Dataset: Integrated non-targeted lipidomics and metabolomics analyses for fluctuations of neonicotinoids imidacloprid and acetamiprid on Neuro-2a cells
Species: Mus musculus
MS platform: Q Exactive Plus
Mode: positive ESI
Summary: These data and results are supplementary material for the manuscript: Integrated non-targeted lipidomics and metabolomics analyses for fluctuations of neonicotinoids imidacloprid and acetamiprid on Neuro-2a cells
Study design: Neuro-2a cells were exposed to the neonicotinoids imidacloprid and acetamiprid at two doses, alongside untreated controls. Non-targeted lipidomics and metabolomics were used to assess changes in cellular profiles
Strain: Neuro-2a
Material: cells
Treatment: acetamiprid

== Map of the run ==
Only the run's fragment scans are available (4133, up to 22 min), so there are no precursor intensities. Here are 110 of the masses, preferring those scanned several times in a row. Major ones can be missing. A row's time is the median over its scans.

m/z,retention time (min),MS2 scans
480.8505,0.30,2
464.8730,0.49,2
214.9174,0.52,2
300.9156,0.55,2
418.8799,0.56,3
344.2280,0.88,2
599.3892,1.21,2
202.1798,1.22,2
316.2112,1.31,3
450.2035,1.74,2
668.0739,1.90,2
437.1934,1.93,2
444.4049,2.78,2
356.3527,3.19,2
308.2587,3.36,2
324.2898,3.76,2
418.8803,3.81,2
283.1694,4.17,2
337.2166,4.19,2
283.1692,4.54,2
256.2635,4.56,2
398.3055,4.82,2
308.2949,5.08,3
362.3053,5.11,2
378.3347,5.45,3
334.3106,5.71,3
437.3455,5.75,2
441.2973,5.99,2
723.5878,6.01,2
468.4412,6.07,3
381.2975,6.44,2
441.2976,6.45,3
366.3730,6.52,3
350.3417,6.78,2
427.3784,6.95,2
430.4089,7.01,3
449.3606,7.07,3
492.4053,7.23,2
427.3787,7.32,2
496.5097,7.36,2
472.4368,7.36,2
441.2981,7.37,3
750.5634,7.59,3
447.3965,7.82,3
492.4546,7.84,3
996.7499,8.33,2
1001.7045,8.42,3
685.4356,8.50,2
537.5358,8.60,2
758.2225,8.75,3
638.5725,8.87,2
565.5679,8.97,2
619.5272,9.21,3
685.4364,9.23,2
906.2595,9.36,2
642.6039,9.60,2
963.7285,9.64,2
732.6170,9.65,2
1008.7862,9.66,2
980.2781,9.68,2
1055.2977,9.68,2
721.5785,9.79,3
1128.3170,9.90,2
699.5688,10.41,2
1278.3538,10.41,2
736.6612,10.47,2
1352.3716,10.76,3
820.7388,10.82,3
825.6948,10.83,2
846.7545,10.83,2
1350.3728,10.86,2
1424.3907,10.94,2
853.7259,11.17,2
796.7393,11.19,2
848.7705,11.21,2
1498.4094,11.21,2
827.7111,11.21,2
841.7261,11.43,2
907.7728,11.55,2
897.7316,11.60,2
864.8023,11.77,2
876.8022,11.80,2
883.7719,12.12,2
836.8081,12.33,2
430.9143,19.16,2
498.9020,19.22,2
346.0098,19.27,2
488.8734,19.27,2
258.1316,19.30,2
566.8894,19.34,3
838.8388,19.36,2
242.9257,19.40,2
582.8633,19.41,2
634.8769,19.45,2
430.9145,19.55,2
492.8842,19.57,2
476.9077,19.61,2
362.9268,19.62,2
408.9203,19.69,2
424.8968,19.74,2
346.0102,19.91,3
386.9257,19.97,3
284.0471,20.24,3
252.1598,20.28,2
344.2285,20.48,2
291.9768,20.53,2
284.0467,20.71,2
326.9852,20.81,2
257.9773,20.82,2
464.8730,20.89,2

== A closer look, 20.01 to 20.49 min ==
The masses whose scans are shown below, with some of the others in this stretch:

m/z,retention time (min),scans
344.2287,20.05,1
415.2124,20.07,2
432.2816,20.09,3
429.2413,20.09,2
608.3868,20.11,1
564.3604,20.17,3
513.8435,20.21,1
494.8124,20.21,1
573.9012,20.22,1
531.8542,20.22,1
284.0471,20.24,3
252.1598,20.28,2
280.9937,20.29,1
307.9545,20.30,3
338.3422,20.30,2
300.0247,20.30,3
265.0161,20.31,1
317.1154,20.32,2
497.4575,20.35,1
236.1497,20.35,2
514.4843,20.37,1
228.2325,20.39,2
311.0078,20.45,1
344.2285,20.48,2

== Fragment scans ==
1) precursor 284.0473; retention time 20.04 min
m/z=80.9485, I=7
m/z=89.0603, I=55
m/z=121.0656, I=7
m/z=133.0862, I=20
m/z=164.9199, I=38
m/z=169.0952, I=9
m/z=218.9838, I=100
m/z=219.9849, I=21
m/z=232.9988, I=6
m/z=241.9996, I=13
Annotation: No formula scored well. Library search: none.

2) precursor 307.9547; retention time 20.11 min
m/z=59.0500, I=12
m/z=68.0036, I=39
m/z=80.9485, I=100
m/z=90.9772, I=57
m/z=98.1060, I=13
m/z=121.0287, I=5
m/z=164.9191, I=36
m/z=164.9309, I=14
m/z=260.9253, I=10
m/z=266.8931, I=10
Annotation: Reads as inorganic or metal-containing ion.

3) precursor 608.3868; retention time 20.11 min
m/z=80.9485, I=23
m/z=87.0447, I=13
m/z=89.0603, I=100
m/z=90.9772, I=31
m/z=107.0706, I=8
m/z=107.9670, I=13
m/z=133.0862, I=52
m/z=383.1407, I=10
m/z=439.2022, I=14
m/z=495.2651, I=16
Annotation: [M+NH4]+ of C26H54O14; best candidate, uncertain: HO-PEG13-OH, OCCOCCOCCOCCOCCOCCOCCOCCOCCOCCOCCOCCOCCO. Class: Organooxygen compounds.
Possible structures for C26H54O14 [M+NH4]+ (probability): HO-PEG13-OH, OCCOCCOCCOCCOCCOCCOCCOCCOCCOCCOCCOCCOCCO (57%) | other (43%)
Peak formulas, by exact mass: 133.0862 C6H13O3+ | 107.0706 C4H11O3+ | 89.0603 C4H9O2+ | 87.0447 C4H7O2+

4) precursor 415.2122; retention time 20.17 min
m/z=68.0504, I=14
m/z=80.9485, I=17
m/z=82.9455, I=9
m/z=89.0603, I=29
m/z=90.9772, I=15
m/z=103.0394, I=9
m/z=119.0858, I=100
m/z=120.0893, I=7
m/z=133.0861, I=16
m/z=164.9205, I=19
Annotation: Best ion formula, uncertain: C24H31O6+.
Peak formulas, by exact mass: 119.0858 C9H11+ | 103.0394 C4H7O3+

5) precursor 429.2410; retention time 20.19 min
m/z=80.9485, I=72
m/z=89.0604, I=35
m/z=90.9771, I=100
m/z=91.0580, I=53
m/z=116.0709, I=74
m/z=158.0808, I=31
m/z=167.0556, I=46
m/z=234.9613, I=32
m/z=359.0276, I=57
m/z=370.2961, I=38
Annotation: Fragments with one fitting formula: 116.0709 C5H10NO2+, 89.0604 C4H9O2+. Possible markers: 89.0604 (polyethylene glycol unit). No formula scored well. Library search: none.

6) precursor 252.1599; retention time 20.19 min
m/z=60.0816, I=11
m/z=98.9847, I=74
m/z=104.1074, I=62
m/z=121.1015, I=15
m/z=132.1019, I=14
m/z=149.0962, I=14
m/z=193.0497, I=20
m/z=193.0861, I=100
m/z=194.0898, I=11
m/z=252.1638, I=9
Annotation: Mass differences fit C3H9N to 193.0861. Fragments with one fitting formula: 121.1015 C9H13+, 104.1074 C5H14NO+, 60.0816 C3H10N+. Possible markers: 104.1074 (choline). No formula scored well. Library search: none.

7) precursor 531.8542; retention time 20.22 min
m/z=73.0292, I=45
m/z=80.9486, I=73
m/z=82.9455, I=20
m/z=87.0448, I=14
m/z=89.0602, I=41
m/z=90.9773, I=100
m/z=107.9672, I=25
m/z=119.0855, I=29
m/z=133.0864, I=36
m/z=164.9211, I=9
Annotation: Reads as inorganic or metal-containing ion.

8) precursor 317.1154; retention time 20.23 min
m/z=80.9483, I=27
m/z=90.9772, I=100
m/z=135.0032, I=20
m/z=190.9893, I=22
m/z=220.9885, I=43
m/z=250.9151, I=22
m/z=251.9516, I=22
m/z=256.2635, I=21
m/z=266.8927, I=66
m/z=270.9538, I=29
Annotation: No formula scored well. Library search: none.

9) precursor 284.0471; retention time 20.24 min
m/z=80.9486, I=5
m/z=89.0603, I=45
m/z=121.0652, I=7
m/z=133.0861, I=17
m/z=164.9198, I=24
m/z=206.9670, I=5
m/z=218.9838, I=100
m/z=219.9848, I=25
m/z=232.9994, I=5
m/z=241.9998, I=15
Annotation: No formula scored well. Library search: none.

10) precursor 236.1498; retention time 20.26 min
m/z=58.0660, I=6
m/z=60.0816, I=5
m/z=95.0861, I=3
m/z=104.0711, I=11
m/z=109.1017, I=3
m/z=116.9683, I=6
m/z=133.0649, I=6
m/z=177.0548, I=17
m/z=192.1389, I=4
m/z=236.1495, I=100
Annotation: Fragments with one fitting formula: 104.0711 C4H10NO2+, 60.0816 C3H10N+, 58.0660 C3H8N+. No formula scored well. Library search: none.

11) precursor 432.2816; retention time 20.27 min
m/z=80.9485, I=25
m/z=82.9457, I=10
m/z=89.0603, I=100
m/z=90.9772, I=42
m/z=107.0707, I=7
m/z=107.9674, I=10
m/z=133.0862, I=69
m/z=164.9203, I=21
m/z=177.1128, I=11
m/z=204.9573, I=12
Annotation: [M+NH4]+ of C18H38O10; probably Nonaethylene glycol, OCCOCCOCCOCCOCCOCCOCCOCCOCCO or a near isomer. Class: Organooxygen compounds.
Possible structures for C18H38O10 [M+NH4]+ (probability): Nonaethylene glycol, OCCOCCOCCOCCOCCOCCOCCOCCOCCO (41%) | other (59%)
Peak formulas, by exact mass: 177.1128 C8H17O4+ | 133.0862 C6H13O3+ | 107.0707 C4H11O3+ | 89.0603 C4H9O2+

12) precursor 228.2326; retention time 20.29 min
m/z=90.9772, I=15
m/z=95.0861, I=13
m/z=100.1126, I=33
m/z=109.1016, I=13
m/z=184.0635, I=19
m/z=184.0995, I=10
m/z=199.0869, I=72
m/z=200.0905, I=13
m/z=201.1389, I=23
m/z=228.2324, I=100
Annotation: Best ion formula, uncertain: C14H30NO+. This spectrum alone may not be enough to confirm it.

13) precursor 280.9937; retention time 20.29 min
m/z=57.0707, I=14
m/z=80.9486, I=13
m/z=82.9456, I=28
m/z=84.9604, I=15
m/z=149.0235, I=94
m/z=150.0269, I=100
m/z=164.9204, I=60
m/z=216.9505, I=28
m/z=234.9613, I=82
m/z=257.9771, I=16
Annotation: Fragments with one fitting formula: 57.0707 C4H9+. No formula scored well. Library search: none.

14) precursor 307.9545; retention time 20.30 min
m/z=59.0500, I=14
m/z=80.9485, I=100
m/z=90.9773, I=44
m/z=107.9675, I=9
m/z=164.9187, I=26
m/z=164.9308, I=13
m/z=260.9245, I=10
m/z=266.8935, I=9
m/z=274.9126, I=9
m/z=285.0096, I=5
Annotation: Reads as inorganic or metal-containing ion.

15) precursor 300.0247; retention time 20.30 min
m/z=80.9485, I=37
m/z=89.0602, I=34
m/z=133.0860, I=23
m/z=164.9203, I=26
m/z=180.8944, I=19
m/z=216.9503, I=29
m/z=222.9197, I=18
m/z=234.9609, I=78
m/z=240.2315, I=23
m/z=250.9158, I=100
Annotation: Reads as inorganic or metal-containing ion.

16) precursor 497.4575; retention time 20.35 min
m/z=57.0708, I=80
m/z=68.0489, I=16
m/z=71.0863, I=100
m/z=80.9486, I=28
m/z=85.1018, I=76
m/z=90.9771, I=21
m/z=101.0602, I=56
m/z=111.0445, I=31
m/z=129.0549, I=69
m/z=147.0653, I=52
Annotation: Best ion formula, uncertain: C31H61O4+. This spectrum alone may not be enough to confirm it.
Peak formulas, by exact mass: 147.0653 C6H11O4+ | 129.0549 C6H9O3+ | 111.0445 C6H7O2+ | 101.0602 C5H9O2+ | 85.1018 C6H13+ | 71.0863 C5H11+ | 57.0708 C4H9+

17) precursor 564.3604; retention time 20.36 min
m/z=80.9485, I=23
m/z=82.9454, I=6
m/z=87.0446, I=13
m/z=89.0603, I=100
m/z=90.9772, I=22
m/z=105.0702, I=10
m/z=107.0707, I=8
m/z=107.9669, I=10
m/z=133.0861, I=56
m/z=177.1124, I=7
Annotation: [M+NH4]+ of C24H50O13; probably dodecaethylene glycol, OCCOCCOCCOCCOCCOCCOCCOCCOCCOCCOCCOCCO or a near isomer. Class: Organooxygen compounds.
Possible structures for C24H50O13 [M+NH4]+ (probability): dodecaethylene glycol, OCCOCCOCCOCCOCCOCCOCCOCCOCCOCCOCCOCCO (46%) | other (54%)
Peak formulas, by exact mass: 177.1124 C8H17O4+ | 133.0861 C6H13O3+ | 107.0707 C4H11O3+ | 105.0702 C8H9+ | 89.0603 C4H9O2+ | 87.0446 C4H7O2+

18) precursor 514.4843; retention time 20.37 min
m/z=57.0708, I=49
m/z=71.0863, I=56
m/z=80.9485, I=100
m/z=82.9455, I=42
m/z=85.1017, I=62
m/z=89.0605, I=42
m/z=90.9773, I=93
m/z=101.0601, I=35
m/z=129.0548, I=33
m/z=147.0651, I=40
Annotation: Fragments with one fitting formula: 101.0601 C5H9O2+, 89.0605 C4H9O2+, 85.1017 C6H13+, 71.0863 C5H11+, 57.0708 C4H9+. Possible markers: 89.0605 (polyethylene glycol unit). No formula scored well. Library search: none.

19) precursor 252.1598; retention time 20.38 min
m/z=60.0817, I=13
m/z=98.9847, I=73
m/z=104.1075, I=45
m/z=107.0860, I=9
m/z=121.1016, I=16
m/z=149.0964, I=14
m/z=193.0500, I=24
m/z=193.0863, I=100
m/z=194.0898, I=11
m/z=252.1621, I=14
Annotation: Mass differences fit C3H9N to 193.0863. Fragments with one fitting formula: 149.0964 C10H13O+, 121.1016 C9H13+, 107.0860 C8H11+, 104.1075 C5H14NO+. Possible markers: 104.1075 (choline). No formula scored well. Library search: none.

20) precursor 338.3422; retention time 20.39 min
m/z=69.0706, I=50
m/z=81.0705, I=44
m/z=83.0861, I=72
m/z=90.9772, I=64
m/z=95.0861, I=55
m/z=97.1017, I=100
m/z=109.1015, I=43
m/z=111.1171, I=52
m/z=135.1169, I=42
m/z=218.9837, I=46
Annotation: Ion C22H44NO+, likely [M+H]+ of C22H43NO; structure open. Class: Fatty Acyls.
Peak formulas, by exact mass: 135.1169 C10H15+ | 111.1171 C8H15+ | 109.1015 C8H13+ | 97.1017 C7H13+ | 95.0861 C7H11+ | 83.0861 C6H11+ | 81.0705 C6H9+ | 69.0706 C5H9+

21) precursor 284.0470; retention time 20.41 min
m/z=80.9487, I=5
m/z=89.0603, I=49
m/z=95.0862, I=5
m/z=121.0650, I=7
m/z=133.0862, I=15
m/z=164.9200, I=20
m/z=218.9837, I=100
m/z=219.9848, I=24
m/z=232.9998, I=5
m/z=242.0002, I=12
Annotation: Mass differences fit C3H6 to 242.0002. No formula scored well. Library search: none.

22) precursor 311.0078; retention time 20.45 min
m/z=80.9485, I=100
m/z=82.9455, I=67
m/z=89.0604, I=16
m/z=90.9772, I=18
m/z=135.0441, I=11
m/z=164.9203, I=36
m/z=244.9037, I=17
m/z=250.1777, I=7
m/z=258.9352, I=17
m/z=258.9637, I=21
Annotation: Fragments with one fitting formula: 89.0604 C4H9O2+. Possible markers: 89.0604 (polyethylene glycol unit). No formula scored well. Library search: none.

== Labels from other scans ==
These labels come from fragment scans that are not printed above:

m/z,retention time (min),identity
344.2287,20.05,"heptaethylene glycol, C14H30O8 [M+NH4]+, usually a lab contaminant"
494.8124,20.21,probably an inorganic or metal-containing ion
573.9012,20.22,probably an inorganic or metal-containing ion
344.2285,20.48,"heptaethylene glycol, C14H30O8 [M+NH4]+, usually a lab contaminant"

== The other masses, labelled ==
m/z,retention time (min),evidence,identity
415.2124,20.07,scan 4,tentatively C24H31O6+
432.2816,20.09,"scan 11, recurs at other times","likely Nonaethylene glycol or an isomer, C18H38O10 [M+NH4]+, usually a lab contaminant (perhaps background, or a peak's tail)"
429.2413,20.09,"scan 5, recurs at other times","unknown (perhaps background, or a peak's tail)"
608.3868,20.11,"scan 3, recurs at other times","tentatively HO-PEG13-OH, C26H54O14 [M+NH4]+, usually a lab contaminant (perhaps background, or a peak's tail)"
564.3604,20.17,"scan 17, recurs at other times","likely dodecaethylene glycol or an isomer, C24H50O13 [M+NH4]+, usually a lab contaminant (perhaps background, or a peak's tail)"
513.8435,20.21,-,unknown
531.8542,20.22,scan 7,probably an inorganic or metal-containing ion
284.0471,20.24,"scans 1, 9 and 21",unknown
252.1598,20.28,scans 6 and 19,unknown
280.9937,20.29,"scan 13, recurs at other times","unknown (perhaps background, or a peak's tail)"
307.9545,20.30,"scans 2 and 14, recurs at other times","probably an inorganic or metal-containing ion (perhaps background, or a peak's tail)"
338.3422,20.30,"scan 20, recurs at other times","probably C22H43NO [M+H]+ (perhaps background, or a peak's tail)"
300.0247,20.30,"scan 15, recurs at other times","probably an inorganic or metal-containing ion (perhaps background, or a peak's tail)"
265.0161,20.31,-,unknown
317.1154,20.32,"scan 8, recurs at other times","unknown (perhaps background, or a peak's tail)"
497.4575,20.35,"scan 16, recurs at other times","tentatively C31H61O4+ (perhaps background, or a peak's tail)"
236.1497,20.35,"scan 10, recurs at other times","unknown (perhaps background, or a peak's tail)"
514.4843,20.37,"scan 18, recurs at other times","unknown (perhaps background, or a peak's tail)"
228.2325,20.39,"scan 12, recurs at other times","tentatively C14H30NO+ (perhaps background, or a peak's tail)"
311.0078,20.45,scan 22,unknown